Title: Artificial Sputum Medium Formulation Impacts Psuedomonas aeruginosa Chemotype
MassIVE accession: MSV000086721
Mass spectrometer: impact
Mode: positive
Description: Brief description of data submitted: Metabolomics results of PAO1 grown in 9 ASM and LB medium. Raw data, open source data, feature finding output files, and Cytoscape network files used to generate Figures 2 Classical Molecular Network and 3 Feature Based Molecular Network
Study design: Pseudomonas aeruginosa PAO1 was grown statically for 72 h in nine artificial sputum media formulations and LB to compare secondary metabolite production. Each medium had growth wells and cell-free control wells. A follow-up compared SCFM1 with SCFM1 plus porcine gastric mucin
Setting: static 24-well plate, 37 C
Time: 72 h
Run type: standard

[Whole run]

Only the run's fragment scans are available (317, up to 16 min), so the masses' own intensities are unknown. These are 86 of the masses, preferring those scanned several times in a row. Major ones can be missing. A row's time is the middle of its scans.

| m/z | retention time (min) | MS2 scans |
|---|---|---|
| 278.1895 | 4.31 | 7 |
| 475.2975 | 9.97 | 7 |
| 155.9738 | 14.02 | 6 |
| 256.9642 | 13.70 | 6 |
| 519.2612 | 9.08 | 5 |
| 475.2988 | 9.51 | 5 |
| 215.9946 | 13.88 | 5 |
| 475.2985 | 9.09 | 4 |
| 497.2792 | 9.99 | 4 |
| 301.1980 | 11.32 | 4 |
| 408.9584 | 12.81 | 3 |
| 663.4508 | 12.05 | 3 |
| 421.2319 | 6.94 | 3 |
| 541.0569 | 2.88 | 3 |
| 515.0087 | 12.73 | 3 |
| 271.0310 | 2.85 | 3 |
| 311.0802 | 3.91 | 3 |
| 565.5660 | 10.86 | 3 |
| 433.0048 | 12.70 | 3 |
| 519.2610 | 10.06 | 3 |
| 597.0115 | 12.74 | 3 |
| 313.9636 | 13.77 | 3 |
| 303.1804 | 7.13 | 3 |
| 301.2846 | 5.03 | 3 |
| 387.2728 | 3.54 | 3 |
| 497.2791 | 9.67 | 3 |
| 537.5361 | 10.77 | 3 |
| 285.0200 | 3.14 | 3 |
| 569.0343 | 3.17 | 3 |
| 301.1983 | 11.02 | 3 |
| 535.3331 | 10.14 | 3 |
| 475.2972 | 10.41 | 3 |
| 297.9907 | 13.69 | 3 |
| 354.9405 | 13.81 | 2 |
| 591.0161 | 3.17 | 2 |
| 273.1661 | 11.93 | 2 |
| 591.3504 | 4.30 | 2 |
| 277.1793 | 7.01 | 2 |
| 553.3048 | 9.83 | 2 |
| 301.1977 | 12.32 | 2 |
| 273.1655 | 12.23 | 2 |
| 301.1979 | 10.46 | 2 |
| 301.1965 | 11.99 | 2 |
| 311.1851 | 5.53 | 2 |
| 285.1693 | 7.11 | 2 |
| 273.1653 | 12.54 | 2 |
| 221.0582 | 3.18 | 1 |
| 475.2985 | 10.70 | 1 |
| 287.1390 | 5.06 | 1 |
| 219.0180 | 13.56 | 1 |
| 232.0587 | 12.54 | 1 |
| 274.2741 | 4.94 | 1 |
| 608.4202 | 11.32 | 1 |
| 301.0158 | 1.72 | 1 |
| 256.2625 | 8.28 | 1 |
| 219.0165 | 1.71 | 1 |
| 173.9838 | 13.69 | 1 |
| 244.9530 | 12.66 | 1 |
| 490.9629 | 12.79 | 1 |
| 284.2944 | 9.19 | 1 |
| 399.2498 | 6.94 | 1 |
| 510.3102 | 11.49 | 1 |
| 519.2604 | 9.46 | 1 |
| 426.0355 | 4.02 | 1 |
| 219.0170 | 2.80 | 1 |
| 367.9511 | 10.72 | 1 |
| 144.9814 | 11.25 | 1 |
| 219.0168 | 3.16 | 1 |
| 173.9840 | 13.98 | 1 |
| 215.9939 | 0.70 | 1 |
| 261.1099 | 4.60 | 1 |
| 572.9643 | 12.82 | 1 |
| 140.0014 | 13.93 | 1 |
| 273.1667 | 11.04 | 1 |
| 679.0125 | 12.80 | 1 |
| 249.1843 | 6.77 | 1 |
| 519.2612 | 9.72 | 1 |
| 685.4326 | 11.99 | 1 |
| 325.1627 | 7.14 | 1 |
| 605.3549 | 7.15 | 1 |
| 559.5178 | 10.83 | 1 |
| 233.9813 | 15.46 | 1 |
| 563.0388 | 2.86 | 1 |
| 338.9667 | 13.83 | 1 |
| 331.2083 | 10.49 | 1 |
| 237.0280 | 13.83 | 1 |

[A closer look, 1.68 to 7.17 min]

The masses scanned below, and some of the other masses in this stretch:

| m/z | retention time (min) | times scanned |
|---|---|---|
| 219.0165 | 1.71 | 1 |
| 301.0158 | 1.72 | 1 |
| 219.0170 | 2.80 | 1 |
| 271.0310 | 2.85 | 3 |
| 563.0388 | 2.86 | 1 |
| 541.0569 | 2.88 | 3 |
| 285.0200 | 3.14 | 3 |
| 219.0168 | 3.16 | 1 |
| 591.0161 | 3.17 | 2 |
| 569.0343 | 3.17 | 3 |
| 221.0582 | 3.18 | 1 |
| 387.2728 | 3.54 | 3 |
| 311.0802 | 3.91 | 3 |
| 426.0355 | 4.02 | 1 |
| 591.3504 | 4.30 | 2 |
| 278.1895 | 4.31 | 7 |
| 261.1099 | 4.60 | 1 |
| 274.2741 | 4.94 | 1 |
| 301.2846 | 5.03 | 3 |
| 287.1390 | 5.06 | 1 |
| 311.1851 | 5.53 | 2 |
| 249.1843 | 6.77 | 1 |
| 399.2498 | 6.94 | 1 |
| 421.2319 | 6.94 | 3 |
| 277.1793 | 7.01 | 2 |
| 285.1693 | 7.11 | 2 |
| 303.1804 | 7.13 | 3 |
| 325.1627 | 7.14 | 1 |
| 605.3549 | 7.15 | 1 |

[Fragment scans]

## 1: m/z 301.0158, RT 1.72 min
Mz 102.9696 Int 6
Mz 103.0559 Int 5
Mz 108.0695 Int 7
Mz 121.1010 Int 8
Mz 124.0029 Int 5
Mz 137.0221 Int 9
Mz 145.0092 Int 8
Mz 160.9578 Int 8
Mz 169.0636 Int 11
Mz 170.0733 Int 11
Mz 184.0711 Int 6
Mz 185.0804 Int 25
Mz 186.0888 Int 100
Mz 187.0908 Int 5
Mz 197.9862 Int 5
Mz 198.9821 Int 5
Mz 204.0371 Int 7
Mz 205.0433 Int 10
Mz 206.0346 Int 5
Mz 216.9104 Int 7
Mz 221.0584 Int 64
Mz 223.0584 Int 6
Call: Precursor loses SO3 to 221.0584.

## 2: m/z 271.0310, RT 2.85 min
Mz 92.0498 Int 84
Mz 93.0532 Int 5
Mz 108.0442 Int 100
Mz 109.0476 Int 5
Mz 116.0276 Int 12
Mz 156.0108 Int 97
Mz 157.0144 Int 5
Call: C9H10N4O2S2, seen as [M+H]+. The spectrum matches sulfamethizole, Cc1nnc(NS(=O)(=O)c2ccc(N)cc2)s1 (MSI level 2). Compound class: Benzenoids > Benzene and substituted derivatives.
Fragment ions:
92.0498 = C6H6N+ from *c1ccc(N)cc1
108.0442 = C6H6NO+
116.0276 = C3H6N3S+
156.0108 = C6H6NO2S+ from *S(=O)(=O)c1ccc(N)cc1

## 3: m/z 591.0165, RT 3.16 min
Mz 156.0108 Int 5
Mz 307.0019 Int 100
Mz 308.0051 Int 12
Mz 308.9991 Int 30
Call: Composition C20H18Cl2N8NaO4S2+; not identified further. Likely class: Benzene and substituted derivatives.

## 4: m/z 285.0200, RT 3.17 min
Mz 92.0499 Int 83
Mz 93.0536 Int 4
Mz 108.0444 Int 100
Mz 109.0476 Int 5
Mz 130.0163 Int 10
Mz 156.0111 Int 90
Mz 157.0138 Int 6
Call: Putatively Sulfachloropyridazine (C10H9ClN4O2S, [M+H]+): c1cc(N)ccc1S(=O)(=O)Nc1ccc(Cl)nn1. (Benzenoids > Benzene and substituted derivatives).
Fragment ions:
92.0499 = C6H6N+ from *c1ccc(N)cc1
108.0444 = C6H6NO+
130.0163 = C4H5ClN3+ from *Nc1ccc(Cl)nn1
156.0111 = C6H6NO2S+ from *S(=O)(=O)c1ccc(N)cc1

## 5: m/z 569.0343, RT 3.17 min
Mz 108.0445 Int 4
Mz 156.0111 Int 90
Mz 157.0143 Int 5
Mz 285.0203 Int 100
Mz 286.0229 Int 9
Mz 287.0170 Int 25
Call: Elutes with scan 4, and together they fit one molecule, C10H9ClN4O2S, as [M+H]+ there and [2M+H]+ here. The ion is then C20H19Cl2N8O4S2+.
Fragment ions:
108.0445 = C6H6NO+

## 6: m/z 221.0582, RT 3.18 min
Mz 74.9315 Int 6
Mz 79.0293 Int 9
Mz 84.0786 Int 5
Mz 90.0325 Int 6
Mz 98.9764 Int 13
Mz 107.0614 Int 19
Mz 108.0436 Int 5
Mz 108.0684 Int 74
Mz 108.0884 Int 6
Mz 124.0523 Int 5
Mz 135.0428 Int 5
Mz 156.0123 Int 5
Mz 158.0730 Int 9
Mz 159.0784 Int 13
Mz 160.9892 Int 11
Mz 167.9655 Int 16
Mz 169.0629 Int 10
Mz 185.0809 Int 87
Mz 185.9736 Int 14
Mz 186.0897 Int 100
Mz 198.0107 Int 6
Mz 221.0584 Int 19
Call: Ion C10H10ClN4+, likely [M+H]+ of C10H9ClN4; structure open.
Fragment ions:
79.0293 = C4H3N2+
90.0325 = C6H4N+
107.0614 = C6H7N2+
185.0809 = C10H9N4+ loss of HCl
221.0584 = C10H10ClN4+ (precursor)

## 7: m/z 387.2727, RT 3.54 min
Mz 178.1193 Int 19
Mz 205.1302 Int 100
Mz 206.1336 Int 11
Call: Composition C20H36N4NaO2+; not identified further.
Fragment ions:
178.1193 = C9H17NNaO+
205.1302 = C10H18N2NaO+

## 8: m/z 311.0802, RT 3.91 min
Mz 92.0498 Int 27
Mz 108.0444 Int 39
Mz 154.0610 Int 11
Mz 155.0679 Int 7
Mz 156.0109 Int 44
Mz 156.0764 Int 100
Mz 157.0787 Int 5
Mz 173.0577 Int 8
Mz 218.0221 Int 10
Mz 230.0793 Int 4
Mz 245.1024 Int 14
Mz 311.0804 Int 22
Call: Likely Sulfadimethoxine, COc1cc(NS(=O)(=O)c2ccc(N)cc2)nc(OC)n1 (C12H14N4O4S, [M+H]+). Likely class: Benzene and substituted derivatives.
Structure candidates for C12H14N4O4S [M+H]+, most likely first:
Sulfadimethoxine, COc1cc(NS(=O)(=O)c2ccc(N)cc2)nc(OC)n1: 79%
sulphamoprine, COc1cc(OC)nc(NS(=O)(=O)c2ccc(N)cc2)n1: 9%
Sulfadoxine, COc1ncnc(NS(=O)(=O)c2ccc(N)cc2)c1OC: 5%
not listed: 7%
Fragment ions:
92.0498 = C6H6N+ from *c1ccc(N)cc1
108.0444 = C6H6NO+
154.0610 = C6H8N3O2+ from *Nc1cc(OC)nc(OC)n1
156.0109 = C6H6NO2S+ from *S(=O)(=O)c1ccc(N)cc1
156.0764 = C6H10N3O2+ from *Nc1cc(OC)nc(OC)n1
218.0221 = C6H8N3O4S+ from *S(=O)(=O)Nc1cc(OC)nc(OC)n1
245.1024 = C12H13N4O2+ loss of H2O2S
311.0804 = C12H15N4O4S+ (precursor)

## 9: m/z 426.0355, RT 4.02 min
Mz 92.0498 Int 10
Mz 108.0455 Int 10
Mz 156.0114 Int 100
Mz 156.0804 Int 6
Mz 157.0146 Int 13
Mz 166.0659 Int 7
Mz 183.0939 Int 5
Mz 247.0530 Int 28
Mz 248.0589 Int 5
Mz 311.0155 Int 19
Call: Ion C15H16N5O4S3+, likely [M+H]+ of C15H15N5O4S3; structure open.
Structure candidates for C15H15N5O4S3 [M+H]+, most likely first:
Cc1nnc(NS(=O)(=O)c2ccc(NS(=O)(=O)c3ccc(N)cc3)cc2)s1 (in silico): 23%
not listed: 77%
Fragment ions:
92.0498 = C6H6N+
156.0114 = C6H6NO2S+
156.0804 = C11H10N+
166.0659 = C12H8N+
247.0530 = C12H11N2O2S+
311.0155 = C12H11N2O4S2+

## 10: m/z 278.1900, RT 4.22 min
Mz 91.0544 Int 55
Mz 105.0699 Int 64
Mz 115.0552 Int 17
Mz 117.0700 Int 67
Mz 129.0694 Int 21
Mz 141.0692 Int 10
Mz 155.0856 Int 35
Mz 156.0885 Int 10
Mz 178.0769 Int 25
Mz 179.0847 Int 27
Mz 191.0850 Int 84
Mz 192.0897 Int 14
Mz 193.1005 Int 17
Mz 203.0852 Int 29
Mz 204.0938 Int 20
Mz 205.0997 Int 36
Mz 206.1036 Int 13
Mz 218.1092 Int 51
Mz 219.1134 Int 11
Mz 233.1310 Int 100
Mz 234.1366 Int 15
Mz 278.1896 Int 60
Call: [M+H]+, C20H23N, CN(C)CCC=C1c2ccccc2CCc2ccccc21, Amitriptyline [level 2]. Compound class: Benzenoids > Dibenzocycloheptenes.
Fragment ions:
91.0544 = C7H7+ benzyl/tropylium
105.0699 = C8H9+
115.0552 = C9H7+
117.0700 = C9H9+
129.0694 = C10H9+
141.0692 = C11H9+
155.0856 = C12H11+
179.0847 = C14H11+ loss of C6H13N
191.0850 = C15H11+ loss of C5H13N
193.1005 = C15H13+ loss of C5H11N
205.0997 = C16H13+ from *C=C1c2ccccc2CCc2ccccc21
233.1310 = C18H17+ loss of C2H7N
278.1896 = C20H24N+ (precursor)

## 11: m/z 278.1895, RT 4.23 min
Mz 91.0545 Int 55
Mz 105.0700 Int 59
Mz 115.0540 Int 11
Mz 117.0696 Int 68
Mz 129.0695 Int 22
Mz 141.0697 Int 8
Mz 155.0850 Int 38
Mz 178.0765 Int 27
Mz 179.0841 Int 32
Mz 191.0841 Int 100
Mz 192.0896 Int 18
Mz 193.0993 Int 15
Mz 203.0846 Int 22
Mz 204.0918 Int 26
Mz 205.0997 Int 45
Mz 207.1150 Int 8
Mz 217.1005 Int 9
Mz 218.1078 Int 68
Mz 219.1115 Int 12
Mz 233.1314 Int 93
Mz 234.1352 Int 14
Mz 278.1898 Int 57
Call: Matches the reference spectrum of Amitriptyline. Formula C20H23N, ion [M+H]+, structure CN(C)CCC=C1c2ccccc2CCc2ccccc21. Compound class: Benzenoids / Dibenzocycloheptenes.
Fragment ions:
91.0545 = C7H7+ benzyl/tropylium
105.0700 = C8H9+
115.0540 = C9H7+
117.0696 = C9H9+
129.0695 = C10H9+
141.0697 = C11H9+
155.0850 = C12H11+
179.0841 = C14H11+ loss of C6H13N
191.0841 = C15H11+ loss of C5H13N
193.0993 = C15H13+ loss of C5H11N
205.0997 = C16H13+ from *C=C1c2ccccc2CCc2ccccc21
207.1150 = C16H15+ from *C=C1c2ccccc2CCc2ccccc21
233.1314 = C18H17+ loss of C2H7N
278.1898 = C20H24N+ (precursor)

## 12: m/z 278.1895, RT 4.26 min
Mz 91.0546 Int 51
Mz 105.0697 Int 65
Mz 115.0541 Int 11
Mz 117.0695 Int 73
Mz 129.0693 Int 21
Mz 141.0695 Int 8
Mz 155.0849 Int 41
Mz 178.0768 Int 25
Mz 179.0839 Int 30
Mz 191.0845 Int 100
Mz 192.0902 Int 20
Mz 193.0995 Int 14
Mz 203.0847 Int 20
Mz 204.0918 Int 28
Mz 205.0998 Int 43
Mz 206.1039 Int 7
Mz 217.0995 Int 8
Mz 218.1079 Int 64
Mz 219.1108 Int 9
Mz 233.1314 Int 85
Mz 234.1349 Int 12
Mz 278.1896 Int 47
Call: Putatively Amitriptyline (C20H23N, [M+H]+): CN(C)CCC=C1c2ccccc2CCc2ccccc21. Class: Benzenoids > Dibenzocycloheptenes.
Fragment ions:
91.0546 = C7H7+ benzyl/tropylium
105.0697 = C8H9+
115.0541 = C9H7+
117.0695 = C9H9+
129.0693 = C10H9+
141.0695 = C11H9+
155.0849 = C12H11+
179.0839 = C14H11+ loss of C6H13N
191.0845 = C15H11+ loss of C5H13N
193.0995 = C15H13+ loss of C5H11N
205.0998 = C16H13+ from *C=C1c2ccccc2CCc2ccccc21
233.1314 = C18H17+ loss of C2H7N
278.1896 = C20H24N+ (precursor)

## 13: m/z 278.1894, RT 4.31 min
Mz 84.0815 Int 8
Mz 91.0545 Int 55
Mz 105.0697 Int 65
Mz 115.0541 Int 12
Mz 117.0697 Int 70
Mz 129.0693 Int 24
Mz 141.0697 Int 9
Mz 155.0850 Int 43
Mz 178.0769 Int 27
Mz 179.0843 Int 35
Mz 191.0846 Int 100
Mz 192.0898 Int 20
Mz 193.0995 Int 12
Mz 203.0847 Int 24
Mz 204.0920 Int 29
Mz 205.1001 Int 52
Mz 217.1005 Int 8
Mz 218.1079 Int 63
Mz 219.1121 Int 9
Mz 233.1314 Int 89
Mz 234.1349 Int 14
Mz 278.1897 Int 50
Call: C20H23N, seen as [M+H]+. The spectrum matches Amitriptyline, CN(C)CCC=C1c2ccccc2CCc2ccccc21 (MSI level 2). Class: Dibenzocycloheptenes.
Fragment ions:
84.0815 = C5H10N+
91.0545 = C7H7+ benzyl/tropylium
105.0697 = C8H9+
115.0541 = C9H7+
117.0697 = C9H9+
129.0693 = C10H9+
141.0697 = C11H9+
155.0850 = C12H11+
179.0843 = C14H11+ loss of C6H13N
191.0846 = C15H11+ loss of C5H13N
193.0995 = C15H13+ loss of C5H11N
205.1001 = C16H13+ from *C=C1c2ccccc2CCc2ccccc21
233.1314 = C18H17+ loss of C2H7N
278.1897 = C20H24N+ (precursor)

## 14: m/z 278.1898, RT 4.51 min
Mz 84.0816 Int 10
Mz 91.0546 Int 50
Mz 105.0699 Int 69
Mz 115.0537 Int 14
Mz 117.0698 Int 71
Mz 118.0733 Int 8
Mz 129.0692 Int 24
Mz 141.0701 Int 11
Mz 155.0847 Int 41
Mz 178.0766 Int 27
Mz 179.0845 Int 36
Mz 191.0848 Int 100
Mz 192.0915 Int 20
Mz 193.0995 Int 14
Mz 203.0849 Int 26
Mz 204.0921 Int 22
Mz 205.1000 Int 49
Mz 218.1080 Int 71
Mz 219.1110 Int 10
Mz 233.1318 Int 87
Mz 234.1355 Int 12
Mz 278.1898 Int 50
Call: Putatively Amitriptyline (C20H23N, [M+H]+): CN(C)CCC=C1c2ccccc2CCc2ccccc21. (Benzenoids > Dibenzocycloheptenes).
Fragment ions:
84.0816 = C5H10N+
91.0546 = C7H7+ benzyl/tropylium
105.0699 = C8H9+
115.0537 = C9H7+
117.0698 = C9H9+
129.0692 = C10H9+
141.0701 = C11H9+
155.0847 = C12H11+
179.0845 = C14H11+ loss of C6H13N
191.0848 = C15H11+ loss of C5H13N
193.0995 = C15H13+ loss of C5H11N
205.1000 = C16H13+ from *C=C1c2ccccc2CCc2ccccc21
233.1318 = C18H17+ loss of C2H7N
278.1898 = C20H24N+ (precursor)

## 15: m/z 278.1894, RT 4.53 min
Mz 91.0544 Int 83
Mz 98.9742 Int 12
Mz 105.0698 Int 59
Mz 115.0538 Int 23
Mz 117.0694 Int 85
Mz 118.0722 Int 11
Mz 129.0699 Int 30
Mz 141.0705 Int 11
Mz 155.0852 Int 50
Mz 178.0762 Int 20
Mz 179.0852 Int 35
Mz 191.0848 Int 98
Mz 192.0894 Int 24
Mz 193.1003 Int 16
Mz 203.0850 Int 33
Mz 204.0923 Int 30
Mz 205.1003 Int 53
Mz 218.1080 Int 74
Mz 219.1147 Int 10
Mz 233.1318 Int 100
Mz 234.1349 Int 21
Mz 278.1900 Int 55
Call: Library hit: Amitriptyline; C20H23N; [M+H]+; c1cccc2c1CCc1ccccc1C2=CCCN(C)C. Class: Benzenoids / Dibenzocycloheptenes.
Fragment ions:
91.0544 = C7H7+ benzyl/tropylium
105.0698 = C8H9+
115.0538 = C9H7+
117.0694 = C9H9+
129.0699 = C10H9+
141.0705 = C11H9+
155.0852 = C12H11+
179.0852 = C14H11+ loss of C6H13N
191.0848 = C15H11+ loss of C5H13N
193.1003 = C15H13+ loss of C5H11N
205.1003 = C16H13+ from *C=C1c2ccccc2CCc2ccccc21
233.1318 = C18H17+ loss of C2H7N
278.1900 = C20H24N+ (precursor)

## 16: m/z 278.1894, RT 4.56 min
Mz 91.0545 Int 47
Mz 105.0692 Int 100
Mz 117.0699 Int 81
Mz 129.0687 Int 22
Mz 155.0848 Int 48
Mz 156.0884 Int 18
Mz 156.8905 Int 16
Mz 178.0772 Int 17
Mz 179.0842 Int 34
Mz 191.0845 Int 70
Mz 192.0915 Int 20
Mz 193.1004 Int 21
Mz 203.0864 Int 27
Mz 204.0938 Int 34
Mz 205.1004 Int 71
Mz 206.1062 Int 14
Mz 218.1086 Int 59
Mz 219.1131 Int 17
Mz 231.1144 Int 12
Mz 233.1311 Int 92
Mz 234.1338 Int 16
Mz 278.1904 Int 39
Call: Composition C20H24N+; not identified further. Likely class: Dibenzocycloheptenes.
Fragment ions:
91.0545 = C7H7+
105.0692 = C8H9+
117.0699 = C9H9+
129.0687 = C10H9+
155.0848 = C12H11+
179.0842 = C14H11+ loss of C6H13N
191.0845 = C15H11+ loss of C5H13N
193.1004 = C15H13+ loss of C5H11N
205.1004 = C16H13+ loss of C4H11N
233.1311 = C18H17+ loss of C2H7N
278.1904 = C20H24N+ (precursor)

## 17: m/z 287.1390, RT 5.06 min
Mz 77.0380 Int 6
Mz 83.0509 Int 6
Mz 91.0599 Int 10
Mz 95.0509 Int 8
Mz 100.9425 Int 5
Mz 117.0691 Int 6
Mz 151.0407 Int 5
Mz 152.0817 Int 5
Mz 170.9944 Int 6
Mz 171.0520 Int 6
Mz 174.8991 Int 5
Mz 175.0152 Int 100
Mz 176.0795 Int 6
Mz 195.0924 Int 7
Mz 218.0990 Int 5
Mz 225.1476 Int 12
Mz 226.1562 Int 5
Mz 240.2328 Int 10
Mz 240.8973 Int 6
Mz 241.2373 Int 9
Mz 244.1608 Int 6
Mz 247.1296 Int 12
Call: Tentative formulas, best first: C14H24O4P+, score 0.10.

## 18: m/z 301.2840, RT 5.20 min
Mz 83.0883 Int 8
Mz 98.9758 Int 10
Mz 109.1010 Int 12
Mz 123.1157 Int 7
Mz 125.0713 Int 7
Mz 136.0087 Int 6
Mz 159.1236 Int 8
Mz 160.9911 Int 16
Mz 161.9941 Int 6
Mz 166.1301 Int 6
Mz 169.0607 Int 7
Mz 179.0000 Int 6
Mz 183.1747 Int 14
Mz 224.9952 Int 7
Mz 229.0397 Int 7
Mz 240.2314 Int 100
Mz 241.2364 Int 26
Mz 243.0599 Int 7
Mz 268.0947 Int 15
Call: Ion C17H37N2O2+, likely [M+H]+ of C17H36N2O2; structure open.
Structure candidates, most likely first:
lauramidopropyl dimethylamine oxide, CCCCCCCCCCCC(=O)NCCC[N+](C)(C)[O-] as [M+H]+: 29%
3-(dodecanoylamino)propyl-hydroxy-dimethylazanium, CCCCCCCCCCCC(=O)NCCC[N+](C)(C)O as [M]+: 5%
not listed: 66%
Fragment ions:
109.1010 = C8H13+
123.1157 = C9H15+
183.1747 = C12H23O+
240.2314 = C15H30NO+ loss of C2H7NO

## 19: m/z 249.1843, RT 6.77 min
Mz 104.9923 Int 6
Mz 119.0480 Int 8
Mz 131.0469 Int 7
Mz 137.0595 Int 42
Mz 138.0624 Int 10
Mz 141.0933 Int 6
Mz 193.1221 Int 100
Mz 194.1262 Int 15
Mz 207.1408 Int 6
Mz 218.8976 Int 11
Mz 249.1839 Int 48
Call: Best ion formula, uncertain: C16H25O2+. A better scan would help confirm this.
Fragment ions:
119.0480 = C8H7O+
137.0595 = C8H9O2+
193.1221 = C12H17O2+ loss of C4H8
249.1839 = C16H25O2+ (precursor)

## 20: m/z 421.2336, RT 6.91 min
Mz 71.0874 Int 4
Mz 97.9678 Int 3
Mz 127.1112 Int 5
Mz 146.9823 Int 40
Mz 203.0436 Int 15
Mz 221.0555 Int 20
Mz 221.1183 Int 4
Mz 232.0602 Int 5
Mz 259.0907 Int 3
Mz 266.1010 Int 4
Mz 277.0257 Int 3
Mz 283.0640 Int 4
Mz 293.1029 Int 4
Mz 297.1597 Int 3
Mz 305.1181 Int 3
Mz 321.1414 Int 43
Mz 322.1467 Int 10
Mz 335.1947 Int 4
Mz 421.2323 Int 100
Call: Formula C18H39O7P, ion [M+Na]+. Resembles Tri(butoxyethyl)phosphate (CCCCOCCOP(=O)(OCCOCCCC)OCCOCCCC) but not peak for peak; possibly an isomer. Compound class: Organic acids and derivatives > Organic phosphoric acids and derivatives.
Fragment ions:
146.9823 = C2H5NaO4P+
203.0436 = C6H13NaO4P+
321.1414 = C12H27NaO6P+
421.2323 = C18H39NaO7P+ (precursor)

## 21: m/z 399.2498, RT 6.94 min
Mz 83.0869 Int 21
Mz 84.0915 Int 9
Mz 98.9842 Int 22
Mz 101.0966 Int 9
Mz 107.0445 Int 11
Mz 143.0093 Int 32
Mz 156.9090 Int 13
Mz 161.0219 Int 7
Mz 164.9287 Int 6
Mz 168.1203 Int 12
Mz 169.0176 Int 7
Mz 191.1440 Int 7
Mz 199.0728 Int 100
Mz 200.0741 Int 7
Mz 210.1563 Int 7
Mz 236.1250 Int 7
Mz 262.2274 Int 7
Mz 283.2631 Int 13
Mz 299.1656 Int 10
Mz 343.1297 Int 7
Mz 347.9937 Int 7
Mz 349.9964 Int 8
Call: Appears at about the same time as scan 20, and together they fit one molecule, C18H39O7P, as [M+Na]+ there and [M+H]+ here. [M+H]+ of C18H39O7P; best candidate, uncertain: Tri(butoxyethyl)phosphate, CCCCOCCOP(=O)(OCCOCCCC)OCCOCCCC. Likely class: Organic phosphoric acids and derivatives.
Structure candidates for C18H39O7P [M+H]+, most likely first:
Tri(butoxyethyl)phosphate, CCCCOCCOP(=O)(OCCOCCCC)OCCOCCCC: 58%
not listed: 42%
Fragment ions:
98.9842 = H4O4P+
101.0966 = C6H13O+
143.0093 = C2H8O5P+
191.1440 = C13H19O+
199.0728 = C6H16O5P+

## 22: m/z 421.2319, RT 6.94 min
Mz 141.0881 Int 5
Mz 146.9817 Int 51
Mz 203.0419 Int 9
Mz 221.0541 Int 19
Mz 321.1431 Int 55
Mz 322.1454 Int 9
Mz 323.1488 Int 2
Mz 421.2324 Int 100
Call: Ion C18H39NaO7P+, likely [M+Na]+ of C18H39O7P; structure open. Likely class: Organic phosphoric acids and derivatives.
Structure candidates for C18H39O7P [M+Na]+, most likely first:
Tri(butoxyethyl)phosphate, CCCCOCCOP(=O)(OCCOCCCC)OCCOCCCC: 17%
not listed: 83%
Fragment ions:
141.0881 = C6H14NaO2+
146.9817 = C2H5NaO4P+
221.0541 = C6H15NaO5P+
321.1431 = C12H27NaO6P+
421.2324 = C18H39NaO7P+ (precursor)

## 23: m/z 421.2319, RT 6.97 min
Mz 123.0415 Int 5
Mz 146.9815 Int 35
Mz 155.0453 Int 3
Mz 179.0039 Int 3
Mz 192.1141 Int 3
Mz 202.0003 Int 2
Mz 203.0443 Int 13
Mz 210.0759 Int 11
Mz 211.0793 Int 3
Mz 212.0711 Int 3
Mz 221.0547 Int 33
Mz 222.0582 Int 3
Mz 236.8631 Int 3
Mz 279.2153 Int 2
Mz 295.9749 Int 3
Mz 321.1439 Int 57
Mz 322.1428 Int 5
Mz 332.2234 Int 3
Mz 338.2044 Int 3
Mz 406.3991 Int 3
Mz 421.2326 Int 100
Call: Ion C18H39NaO7P+, likely [M+Na]+ of C18H39O7P; structure open. Likely class: Organic phosphoric acids and derivatives.
Structure candidates for C18H39O7P [M+Na]+, most likely first:
Tri(butoxyethyl)phosphate, CCCCOCCOP(=O)(OCCOCCCC)OCCOCCCC: 17%
not listed: 83%
Fragment ions:
146.9815 = C2H5NaO4P+
203.0443 = C6H13NaO4P+
221.0547 = C6H15NaO5P+
321.1439 = C12H27NaO6P+
421.2326 = C18H39NaO7P+ (precursor)

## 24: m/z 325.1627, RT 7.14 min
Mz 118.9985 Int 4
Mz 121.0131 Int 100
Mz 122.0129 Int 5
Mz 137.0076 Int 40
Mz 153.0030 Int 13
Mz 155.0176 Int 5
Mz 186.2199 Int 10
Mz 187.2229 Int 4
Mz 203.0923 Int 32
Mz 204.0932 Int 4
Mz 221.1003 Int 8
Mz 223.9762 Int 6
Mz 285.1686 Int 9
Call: Tentative formulas, best first: C17H25O6+, score 0.45.

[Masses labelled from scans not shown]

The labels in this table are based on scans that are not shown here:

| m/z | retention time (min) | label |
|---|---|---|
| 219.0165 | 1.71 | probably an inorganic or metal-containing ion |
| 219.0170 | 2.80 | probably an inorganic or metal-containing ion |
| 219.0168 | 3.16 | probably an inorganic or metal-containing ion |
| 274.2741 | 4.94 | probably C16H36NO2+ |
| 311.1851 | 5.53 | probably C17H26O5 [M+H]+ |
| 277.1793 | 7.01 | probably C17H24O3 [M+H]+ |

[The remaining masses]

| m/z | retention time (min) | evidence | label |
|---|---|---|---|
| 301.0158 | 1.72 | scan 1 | unassigned |
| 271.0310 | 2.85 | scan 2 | putatively sulfamethizole, C9H10N4O2S2 [M+H]+, often an added standard |
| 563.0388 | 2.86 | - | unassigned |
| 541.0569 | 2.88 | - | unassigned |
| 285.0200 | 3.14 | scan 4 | putatively Sulfachloropyridazine, C10H9ClN4O2S [M+H]+, often an added standard |
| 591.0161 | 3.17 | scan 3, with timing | probably [2M+Na]+ of the molecule that gives 285.0200 (putatively Sulfachloropyridazine), often an added standard |
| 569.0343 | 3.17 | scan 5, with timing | probably [2M+H]+ of the molecule that gives 285.0200 (putatively Sulfachloropyridazine), often an added standard |
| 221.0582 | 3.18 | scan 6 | probably C10H9ClN4 [M+H]+ |
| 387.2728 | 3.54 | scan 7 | C20H36N4NaO2+ |
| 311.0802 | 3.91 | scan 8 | likely Sulfadimethoxine, C12H14N4O4S [M+H]+, often an added standard |
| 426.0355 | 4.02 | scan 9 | probably C15H15N5O4S3 [M+H]+ |
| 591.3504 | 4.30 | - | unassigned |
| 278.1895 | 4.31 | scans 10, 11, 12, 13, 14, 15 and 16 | putatively Amitriptyline, C20H23N [M+H]+ |
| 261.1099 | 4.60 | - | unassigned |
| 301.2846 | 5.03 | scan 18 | probably C17H36N2O2 [M+H]+ |
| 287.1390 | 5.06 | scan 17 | unassigned |
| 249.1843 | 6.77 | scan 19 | tentatively C16H25O2+ |
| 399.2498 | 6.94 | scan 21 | tentatively Tri(butoxyethyl)phosphate, C18H39O7P [M+H]+, usually a lab contaminant |
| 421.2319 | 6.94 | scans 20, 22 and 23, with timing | probably [M+Na]+ of the molecule that gives 399.2498 (tentatively Tri(butoxyethyl)phosphate), usually a lab contaminant |
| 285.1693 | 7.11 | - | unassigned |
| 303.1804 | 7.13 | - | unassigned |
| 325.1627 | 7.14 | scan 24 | unassigned |
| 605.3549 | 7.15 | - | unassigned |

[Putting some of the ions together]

- At 3.14 min, 3 masses probably come from one molecule, putatively Sulfachloropyridazine (C10H9ClN4O2S), often an added standard: 285.0200 [M+H]+, 569.0343 [2M+H]+ and 591.0161 [2M+Na]+.
- At 6.94 min, 2 masses probably come from one molecule, tentatively Tri(butoxyethyl)phosphate (C18H39O7P), usually a lab contaminant: 399.2498 [M+H]+ and 421.2319 [M+Na]+.